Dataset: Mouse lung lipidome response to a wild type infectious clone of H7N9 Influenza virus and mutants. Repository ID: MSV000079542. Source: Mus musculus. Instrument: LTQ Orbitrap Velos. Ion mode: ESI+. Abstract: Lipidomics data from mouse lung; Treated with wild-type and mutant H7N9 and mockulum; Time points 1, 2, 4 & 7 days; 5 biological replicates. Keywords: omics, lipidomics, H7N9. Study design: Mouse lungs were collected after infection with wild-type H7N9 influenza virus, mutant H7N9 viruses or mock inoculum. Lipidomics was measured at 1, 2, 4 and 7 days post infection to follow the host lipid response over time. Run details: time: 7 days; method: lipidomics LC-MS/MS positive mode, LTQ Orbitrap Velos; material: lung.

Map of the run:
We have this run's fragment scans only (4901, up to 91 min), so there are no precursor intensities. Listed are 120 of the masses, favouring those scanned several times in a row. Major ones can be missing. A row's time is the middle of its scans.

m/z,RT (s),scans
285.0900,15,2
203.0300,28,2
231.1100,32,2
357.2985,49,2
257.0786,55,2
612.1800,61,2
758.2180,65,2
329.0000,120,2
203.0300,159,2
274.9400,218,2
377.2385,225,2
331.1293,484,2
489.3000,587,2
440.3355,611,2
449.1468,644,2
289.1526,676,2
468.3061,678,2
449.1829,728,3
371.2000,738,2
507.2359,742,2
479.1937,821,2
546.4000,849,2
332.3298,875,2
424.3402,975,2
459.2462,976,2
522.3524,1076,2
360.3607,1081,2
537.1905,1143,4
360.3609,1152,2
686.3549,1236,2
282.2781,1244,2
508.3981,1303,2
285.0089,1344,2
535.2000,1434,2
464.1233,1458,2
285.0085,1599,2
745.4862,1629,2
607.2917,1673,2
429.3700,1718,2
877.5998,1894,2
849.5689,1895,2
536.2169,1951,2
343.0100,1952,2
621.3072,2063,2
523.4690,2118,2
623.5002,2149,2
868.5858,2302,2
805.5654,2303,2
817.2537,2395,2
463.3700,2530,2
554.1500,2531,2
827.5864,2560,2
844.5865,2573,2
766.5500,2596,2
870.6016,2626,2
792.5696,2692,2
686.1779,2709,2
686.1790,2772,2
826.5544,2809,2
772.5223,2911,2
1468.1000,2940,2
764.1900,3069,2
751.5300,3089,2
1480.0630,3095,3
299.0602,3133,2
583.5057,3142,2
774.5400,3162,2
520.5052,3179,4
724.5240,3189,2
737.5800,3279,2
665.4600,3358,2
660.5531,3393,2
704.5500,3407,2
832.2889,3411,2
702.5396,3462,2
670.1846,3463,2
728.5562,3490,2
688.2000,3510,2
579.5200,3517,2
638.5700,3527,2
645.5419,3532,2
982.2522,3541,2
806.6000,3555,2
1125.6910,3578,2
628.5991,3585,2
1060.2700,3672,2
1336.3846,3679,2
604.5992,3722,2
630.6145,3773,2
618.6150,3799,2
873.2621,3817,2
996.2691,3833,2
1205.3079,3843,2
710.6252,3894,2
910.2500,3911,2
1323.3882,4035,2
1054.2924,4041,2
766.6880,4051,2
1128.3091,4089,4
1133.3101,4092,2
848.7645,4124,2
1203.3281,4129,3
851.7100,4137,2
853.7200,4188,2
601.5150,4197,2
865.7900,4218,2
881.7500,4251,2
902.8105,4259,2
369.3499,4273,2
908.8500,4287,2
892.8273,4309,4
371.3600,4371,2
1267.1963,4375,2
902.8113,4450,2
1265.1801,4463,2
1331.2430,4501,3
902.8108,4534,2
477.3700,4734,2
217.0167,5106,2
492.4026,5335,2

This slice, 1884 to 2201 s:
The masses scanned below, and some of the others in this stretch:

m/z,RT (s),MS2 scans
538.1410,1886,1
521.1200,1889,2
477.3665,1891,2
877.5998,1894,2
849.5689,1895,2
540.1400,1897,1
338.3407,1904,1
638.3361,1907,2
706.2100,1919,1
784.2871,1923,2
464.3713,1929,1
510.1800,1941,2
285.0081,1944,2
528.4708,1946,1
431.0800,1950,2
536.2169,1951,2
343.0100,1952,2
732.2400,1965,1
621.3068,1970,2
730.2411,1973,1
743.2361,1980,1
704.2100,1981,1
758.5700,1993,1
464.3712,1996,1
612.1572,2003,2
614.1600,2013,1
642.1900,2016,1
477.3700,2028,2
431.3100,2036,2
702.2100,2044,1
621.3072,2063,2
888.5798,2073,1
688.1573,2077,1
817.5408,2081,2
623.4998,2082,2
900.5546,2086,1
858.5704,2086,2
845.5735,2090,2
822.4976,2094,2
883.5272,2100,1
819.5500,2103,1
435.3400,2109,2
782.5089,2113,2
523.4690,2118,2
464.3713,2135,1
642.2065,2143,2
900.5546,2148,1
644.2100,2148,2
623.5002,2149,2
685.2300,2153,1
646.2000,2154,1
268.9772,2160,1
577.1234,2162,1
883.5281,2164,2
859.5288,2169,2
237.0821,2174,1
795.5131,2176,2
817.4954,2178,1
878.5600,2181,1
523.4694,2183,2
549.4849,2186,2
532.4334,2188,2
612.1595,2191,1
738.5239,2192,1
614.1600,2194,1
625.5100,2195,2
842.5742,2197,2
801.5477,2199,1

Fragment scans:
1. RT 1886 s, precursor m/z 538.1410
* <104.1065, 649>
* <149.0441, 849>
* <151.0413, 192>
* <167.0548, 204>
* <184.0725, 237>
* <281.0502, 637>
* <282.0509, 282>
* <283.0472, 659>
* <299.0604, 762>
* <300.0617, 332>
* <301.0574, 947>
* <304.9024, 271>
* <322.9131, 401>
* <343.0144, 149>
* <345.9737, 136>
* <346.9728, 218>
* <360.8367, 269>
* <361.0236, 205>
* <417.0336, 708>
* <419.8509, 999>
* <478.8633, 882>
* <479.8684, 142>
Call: Fragments with one fitting formula: 104.1065 C5H14NO+. Often a marker: 104.1065 (choline); isomers are possible. No confident formula. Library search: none.

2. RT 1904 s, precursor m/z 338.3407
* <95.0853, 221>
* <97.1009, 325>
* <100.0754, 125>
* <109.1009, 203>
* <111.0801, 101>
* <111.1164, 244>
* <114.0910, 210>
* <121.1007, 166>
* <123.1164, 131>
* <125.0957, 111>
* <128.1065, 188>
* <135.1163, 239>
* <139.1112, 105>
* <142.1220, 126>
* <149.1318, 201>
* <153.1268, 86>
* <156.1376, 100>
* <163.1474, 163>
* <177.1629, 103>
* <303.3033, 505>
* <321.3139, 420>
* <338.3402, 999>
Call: Ion C22H44NO+, likely [M+H]+ of C22H43NO; structure open. Class: Fatty Acyls.
Annotated peaks:
- 338.3402: C22H44NO+ precursor
- 321.3139: C22H41O+
- 303.3033: C22H39+
- 177.1629: C13H21+
- 163.1474: C12H19+
- 156.1376: C9H18NO+
- 153.1268: C10H17O+
- 149.1318: C11H17+
- 142.1220: C8H16NO+
- 139.1112: C9H15O+
- 135.1163: C10H15+
- 128.1065: C7H14NO+
- 125.0957: C8H13O+
- 123.1164: C9H15+
- 121.1007: C9H13+
- 114.0910: C6H12NO+
- 111.1164: C8H15+
- 111.0801: C7H11O+
- 109.1009: C8H13+
- 100.0754: C5H10NO+
- 97.1009: C7H13+
- 95.0853: C7H11+

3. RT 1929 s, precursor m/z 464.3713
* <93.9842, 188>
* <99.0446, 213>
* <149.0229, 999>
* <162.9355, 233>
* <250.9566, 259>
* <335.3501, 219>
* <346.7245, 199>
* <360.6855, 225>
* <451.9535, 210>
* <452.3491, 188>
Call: Ion formula probably C28H50NO4+.

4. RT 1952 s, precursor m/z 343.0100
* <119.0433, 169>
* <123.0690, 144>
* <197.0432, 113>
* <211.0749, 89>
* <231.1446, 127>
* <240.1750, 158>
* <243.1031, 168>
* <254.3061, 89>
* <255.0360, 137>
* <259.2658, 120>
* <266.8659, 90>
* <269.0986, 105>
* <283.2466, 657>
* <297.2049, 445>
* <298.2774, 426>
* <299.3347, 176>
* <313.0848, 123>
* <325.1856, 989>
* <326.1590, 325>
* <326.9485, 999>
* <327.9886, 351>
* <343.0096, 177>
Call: Reads as inorganic or metal-containing ion. This scan alone may not settle the call.

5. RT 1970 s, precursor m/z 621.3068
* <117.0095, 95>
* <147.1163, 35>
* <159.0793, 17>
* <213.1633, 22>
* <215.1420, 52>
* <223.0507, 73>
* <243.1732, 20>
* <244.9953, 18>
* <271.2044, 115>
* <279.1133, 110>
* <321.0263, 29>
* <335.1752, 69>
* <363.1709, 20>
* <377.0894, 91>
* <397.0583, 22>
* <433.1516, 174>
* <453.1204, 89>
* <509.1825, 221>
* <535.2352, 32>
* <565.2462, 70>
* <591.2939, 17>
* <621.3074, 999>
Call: Ion C33H51O7P2+, likely [M+H]+ of C33H50O7P2; structure open. Class: Benzene and substituted derivatives.
Annotated peaks:
- 621.3074: C33H51O7P2+ precursor
- 565.2462: C29H43O7P2+
- 535.2352: C28H41O6P2+
- 509.1825: C25H35O7P2+
- 453.1204: C21H27O7P2+
- 433.1516: C19H31O7P2+
- 397.0583: C17H19O7P2+
- 377.0894: C15H23O7P2+
- 363.1709: C20H28O4P+
- 335.1752: C19H28O3P+
- 321.0263: C11H15O7P2+
- 279.1133: C15H20O3P+
- 271.2044: C19H27O+
- 243.1732: C17H23O+
- 223.0507: C11H12O3P+
- 215.1420: C15H19O+
- 213.1633: C16H21+
- 159.0793: C11H11O+
- 147.1163: C11H15+

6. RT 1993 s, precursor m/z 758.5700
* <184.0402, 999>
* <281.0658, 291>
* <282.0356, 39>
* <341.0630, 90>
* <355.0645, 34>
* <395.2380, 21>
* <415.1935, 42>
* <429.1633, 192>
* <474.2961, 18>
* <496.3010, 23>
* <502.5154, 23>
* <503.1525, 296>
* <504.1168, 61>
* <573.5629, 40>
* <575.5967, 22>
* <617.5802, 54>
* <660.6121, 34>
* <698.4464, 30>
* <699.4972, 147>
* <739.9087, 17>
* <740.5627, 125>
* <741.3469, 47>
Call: Neutral losses: H2O to 740.5627, C3H9N to 699.4972. No confident formula. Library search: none.

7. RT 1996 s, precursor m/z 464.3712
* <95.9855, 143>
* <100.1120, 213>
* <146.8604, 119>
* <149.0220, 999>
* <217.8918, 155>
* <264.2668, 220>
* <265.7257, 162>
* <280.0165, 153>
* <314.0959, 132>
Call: Composition C28H50NO4+; not identified further. Class: Benzene and substituted derivatives.
Annotated peaks:
- 264.2668: C18H34N+
- 149.0220: C8H5O3+

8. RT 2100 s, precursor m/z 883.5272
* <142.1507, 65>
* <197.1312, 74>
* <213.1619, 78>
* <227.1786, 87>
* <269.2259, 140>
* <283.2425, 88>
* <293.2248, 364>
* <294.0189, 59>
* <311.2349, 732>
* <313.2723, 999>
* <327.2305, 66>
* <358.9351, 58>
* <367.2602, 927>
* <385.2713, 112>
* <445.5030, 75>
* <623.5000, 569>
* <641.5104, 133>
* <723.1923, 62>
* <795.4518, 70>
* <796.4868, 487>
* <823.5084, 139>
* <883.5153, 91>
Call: [M+H]+ of PI 38:6, C47H79O13P.
Annotated peaks:
- 823.5084: C45H76O11P+
- 796.4868: C43H73O11P+•
- 327.2305: C22H31O2+
- 313.2723: C19H37O3+
- 311.2349: C22H31O+
- 293.2248: C22H29+
- 269.2259: C20H29+
- 227.1786: C17H23+
- 197.1312: C15H17+

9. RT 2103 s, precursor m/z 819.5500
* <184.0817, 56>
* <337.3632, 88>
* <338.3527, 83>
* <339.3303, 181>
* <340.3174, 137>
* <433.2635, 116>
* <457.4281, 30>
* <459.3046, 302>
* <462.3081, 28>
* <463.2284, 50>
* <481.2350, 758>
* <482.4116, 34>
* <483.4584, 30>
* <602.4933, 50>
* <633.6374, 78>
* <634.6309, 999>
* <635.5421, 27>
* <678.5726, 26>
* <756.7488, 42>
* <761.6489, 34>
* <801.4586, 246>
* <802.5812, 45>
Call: Ion formula probably C47H80O9P+.

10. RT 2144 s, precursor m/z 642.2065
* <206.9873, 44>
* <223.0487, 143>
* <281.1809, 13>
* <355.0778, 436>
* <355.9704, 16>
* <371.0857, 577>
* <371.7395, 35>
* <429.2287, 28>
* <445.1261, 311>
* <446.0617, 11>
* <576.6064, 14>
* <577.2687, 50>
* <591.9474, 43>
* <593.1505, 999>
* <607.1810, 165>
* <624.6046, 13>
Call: Reads as siloxane background ion. This scan alone may not settle the call.

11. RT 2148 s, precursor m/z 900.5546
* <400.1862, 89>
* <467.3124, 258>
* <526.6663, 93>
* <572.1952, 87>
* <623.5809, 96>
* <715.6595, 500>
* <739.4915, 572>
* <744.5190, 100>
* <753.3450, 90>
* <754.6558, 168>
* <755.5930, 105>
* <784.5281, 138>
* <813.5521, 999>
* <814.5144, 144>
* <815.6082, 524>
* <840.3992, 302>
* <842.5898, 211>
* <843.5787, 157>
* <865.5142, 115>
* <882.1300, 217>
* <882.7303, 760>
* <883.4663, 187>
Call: Ion formula probably C47H83NO13P+. Another ion of the same compound would help confirm this.

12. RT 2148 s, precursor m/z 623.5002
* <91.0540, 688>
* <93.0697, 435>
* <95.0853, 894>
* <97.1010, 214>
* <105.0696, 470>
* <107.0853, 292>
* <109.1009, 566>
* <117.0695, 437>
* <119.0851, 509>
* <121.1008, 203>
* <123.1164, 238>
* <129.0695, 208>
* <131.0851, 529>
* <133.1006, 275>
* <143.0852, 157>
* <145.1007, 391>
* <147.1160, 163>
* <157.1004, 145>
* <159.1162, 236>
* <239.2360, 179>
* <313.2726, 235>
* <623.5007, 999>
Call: Ion C41H67O4+, likely [M+H-H2O]+ of C41H68O5; structure open. Class: Glycerolipids.
Annotated peaks:
- 623.5007: C41H67O4+ precursor
- 313.2726: C19H37O3+
- 239.2360: C16H31O+
- 159.1162: C12H15+
- 157.1004: C12H13+
- 147.1160: C11H15+
- 145.1007: C11H13+
- 143.0852: C11H11+
- 133.1006: C10H13+
- 131.0851: C10H11+
- 129.0695: C10H9+
- 123.1164: C9H15+
- 121.1008: C9H13+
- 119.0851: C9H11+
- 117.0695: C9H9+
- 109.1009: C8H13+
- 107.0853: C8H11+
- 105.0696: C8H9+
- 97.1010: C7H13+
- 95.0853: C7H11+
- 93.0697: C7H9+
- 91.0540: C7H7+

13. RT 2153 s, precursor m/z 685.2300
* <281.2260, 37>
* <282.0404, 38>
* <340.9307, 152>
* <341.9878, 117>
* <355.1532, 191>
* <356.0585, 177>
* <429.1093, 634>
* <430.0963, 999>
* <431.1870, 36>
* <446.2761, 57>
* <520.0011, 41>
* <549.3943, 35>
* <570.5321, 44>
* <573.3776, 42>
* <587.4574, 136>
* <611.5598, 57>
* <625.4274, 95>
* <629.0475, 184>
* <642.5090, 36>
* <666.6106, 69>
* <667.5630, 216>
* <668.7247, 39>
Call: Reads as siloxane background ion. This scan alone may not settle the call.

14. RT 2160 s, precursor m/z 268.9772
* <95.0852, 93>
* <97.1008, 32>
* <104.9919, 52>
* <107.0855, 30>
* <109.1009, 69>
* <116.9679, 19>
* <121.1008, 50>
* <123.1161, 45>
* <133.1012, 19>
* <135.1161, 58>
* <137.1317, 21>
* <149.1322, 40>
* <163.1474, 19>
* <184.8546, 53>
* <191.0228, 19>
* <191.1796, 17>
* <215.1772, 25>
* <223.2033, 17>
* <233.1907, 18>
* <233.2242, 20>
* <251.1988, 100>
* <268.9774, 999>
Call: No confident formula. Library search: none.

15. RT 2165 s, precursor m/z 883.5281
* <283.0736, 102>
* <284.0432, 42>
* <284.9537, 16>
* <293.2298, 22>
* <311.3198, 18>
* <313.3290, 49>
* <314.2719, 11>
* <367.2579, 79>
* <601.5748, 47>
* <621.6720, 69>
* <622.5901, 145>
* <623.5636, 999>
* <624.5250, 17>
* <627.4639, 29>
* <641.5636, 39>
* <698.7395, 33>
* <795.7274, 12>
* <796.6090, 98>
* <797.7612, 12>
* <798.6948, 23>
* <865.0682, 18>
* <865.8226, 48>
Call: Probably PI 38:6, C47H79O13P, as [M+H]+. This scan alone may not settle the call.
Annotated peaks:
- 367.2579: C18H40O5P+
- 283.0736: C20H11O2+

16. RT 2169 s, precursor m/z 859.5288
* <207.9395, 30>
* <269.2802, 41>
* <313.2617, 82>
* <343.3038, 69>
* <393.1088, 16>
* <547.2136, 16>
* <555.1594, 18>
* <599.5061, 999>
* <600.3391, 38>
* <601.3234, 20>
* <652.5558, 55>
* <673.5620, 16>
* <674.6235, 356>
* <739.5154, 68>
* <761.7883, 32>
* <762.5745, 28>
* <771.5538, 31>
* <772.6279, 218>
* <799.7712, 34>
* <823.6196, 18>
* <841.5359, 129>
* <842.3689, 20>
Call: Ion formula probably C45H80O13P+.

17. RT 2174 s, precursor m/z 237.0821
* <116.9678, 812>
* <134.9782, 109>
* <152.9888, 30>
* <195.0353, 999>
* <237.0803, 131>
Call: Reads as inorganic or metal-containing ion.

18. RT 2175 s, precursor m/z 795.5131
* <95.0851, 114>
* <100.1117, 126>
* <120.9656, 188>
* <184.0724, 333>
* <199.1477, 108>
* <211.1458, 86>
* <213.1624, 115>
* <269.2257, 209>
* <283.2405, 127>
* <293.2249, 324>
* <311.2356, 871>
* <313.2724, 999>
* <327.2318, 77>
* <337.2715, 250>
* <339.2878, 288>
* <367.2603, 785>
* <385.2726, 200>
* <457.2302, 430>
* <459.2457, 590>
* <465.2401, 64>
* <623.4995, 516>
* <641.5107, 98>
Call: Fragments with one fitting formula: 100.1117 C6H14N+, 95.0851 C7H11+. No confident formula. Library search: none.

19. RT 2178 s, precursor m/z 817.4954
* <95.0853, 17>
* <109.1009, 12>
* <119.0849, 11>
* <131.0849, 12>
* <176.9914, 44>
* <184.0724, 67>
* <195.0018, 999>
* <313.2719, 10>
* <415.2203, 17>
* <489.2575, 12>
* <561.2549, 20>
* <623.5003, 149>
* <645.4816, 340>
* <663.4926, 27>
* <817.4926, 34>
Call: Ion formula probably C44H75NaO10P+.
Annotated peaks:
- 817.4926: C44H75NaO10P+ precursor
- 195.0018: C3H9NaO6P+
- 176.9914: C3H7NaO5P+

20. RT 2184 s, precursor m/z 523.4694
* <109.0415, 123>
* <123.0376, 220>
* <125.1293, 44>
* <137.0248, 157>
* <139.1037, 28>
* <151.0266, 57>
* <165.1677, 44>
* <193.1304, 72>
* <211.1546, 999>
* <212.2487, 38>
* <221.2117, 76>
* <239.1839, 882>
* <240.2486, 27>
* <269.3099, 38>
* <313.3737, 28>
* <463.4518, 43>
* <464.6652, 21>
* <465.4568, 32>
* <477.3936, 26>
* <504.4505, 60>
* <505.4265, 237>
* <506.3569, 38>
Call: Composition C33H63O4+; not identified further. This scan alone may not settle the call.

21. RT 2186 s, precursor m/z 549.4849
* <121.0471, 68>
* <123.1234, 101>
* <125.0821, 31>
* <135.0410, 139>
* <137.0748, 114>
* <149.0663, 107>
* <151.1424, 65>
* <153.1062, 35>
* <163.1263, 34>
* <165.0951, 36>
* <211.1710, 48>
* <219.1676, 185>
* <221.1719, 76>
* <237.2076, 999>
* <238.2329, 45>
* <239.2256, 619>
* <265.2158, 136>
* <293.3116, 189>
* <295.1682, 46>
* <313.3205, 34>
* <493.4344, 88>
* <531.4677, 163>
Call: Composition C35H65O4+; not identified further. This scan alone may not settle the call.

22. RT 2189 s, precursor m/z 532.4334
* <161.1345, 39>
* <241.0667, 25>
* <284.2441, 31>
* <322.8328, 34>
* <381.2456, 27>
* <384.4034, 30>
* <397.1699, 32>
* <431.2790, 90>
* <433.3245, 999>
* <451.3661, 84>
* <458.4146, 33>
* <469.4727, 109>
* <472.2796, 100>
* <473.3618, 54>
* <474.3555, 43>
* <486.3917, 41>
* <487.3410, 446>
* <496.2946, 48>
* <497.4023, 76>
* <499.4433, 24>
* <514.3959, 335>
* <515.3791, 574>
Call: Ion formula probably C33H58NO4+. Much of the strong signal is not assigned to this ion.

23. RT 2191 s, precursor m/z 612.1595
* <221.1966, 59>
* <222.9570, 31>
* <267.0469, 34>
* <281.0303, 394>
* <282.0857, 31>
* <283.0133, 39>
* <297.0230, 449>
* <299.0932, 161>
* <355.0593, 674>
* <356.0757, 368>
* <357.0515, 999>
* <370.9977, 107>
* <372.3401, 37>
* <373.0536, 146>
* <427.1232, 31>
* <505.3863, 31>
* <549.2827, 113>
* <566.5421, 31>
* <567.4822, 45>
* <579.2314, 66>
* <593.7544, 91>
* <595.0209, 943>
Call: Reads as siloxane background ion. This scan alone may not settle the call.

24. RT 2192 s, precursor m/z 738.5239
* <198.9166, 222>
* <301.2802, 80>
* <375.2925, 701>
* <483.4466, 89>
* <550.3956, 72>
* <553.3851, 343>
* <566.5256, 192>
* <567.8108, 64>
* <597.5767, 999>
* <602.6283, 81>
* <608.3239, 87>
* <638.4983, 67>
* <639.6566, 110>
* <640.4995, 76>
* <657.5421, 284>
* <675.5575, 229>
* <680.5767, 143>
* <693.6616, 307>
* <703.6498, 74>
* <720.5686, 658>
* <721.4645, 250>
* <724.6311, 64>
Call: Ion formula probably C38H77NO10P+. This scan alone may not settle the call. Much of the strong signal is not assigned to this ion.

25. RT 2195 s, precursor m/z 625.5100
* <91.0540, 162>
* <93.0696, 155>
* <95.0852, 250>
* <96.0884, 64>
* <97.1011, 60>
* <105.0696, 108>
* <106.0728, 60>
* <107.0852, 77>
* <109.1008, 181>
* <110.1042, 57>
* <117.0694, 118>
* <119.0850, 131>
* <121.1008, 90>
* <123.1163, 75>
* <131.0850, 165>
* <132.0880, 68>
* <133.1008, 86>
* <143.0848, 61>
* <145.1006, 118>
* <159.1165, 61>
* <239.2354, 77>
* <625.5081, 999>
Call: Fragments with one fitting formula: 159.1165 C12H15+, 145.1006 C11H13+, 143.0848 C11H11+, 133.1008 C10H13+, 131.0850 C10H11+, 123.1163 C9H15+, 121.1008 C9H13+, 119.0850 C9H11+, 117.0694 C9H9+, 109.1008 C8H13+, 107.0852 C8H11+, 105.0696 C8H9+, 97.1011 C7H13+, 95.0852 C7H11+, 93.0696 C7H9+, 91.0540 C7H7+. Often a marker: 91.0540 (benzyl or tropylium); isomers are possible. Tentative formulas, best first: C36H69N2O6+, score 0.26. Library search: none.

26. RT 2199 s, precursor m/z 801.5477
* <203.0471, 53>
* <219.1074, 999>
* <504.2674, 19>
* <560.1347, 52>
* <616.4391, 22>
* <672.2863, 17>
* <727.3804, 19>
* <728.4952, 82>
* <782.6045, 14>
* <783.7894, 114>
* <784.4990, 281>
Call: Ion formula probably C48H73N4O6+. Another ion of the same compound would help confirm this.
Annotated peaks:
- 728.4952: C45H66N3O5+
- 219.1074: C7H15N4O4+

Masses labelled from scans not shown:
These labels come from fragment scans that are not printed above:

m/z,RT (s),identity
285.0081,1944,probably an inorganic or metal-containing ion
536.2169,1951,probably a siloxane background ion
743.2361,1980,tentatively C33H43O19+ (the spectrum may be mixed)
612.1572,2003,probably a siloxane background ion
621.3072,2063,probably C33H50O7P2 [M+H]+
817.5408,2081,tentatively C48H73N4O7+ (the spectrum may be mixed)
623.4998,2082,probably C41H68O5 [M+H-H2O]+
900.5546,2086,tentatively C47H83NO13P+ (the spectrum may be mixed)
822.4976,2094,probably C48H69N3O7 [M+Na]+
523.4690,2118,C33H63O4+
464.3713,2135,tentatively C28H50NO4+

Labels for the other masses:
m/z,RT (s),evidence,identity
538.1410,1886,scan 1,unassigned
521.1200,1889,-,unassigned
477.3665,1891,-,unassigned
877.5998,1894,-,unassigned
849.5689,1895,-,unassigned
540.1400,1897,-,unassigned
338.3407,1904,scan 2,probably C22H43NO [M+H]+
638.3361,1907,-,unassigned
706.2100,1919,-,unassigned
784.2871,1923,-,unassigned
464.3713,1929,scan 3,tentatively C28H50NO4+
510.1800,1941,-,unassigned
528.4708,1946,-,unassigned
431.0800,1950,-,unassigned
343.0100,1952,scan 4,probably an inorganic or metal-containing ion
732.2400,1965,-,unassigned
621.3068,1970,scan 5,probably C33H50O7P2 [M+H]+
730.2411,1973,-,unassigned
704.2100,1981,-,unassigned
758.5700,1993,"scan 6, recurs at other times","unassigned (perhaps background, or a peak's tail)"
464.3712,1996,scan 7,C28H50NO4+
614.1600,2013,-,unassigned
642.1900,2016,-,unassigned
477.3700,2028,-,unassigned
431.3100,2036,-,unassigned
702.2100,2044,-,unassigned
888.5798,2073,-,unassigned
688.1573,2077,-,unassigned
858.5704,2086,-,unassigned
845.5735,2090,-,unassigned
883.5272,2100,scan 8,"PI 38:6, C47H79O13P [M+H]+"
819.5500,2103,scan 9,tentatively C47H80O9P+
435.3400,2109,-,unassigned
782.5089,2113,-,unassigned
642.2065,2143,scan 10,probably a siloxane background ion
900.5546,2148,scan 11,tentatively C47H83NO13P+
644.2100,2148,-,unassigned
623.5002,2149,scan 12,probably C41H68O5 [M+H-H2O]+
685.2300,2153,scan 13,probably a siloxane background ion
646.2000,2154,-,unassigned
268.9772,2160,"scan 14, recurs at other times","unassigned (perhaps background, or a peak's tail)"
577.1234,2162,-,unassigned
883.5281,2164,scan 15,"likely PI 38:6, C47H79O13P [M+H]+"
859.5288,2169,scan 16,tentatively C45H80O13P+
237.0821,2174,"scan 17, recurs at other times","probably an inorganic or metal-containing ion (perhaps background, or a peak's tail)"
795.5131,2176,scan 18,unassigned
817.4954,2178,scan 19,tentatively C44H75NaO10P+
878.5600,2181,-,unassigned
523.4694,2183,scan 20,probably C33H63O4+
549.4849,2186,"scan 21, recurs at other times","probably C35H65O4+ (perhaps background, or a peak's tail)"
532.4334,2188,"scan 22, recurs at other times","tentatively C33H58NO4+ (the spectrum may be mixed) (perhaps background, or a peak's tail)"
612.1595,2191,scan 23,probably a siloxane background ion
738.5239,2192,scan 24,tentatively C38H77NO10P+ (the spectrum may be mixed)
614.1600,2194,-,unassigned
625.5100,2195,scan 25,unassigned
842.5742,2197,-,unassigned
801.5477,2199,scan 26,tentatively C48H73N4O6+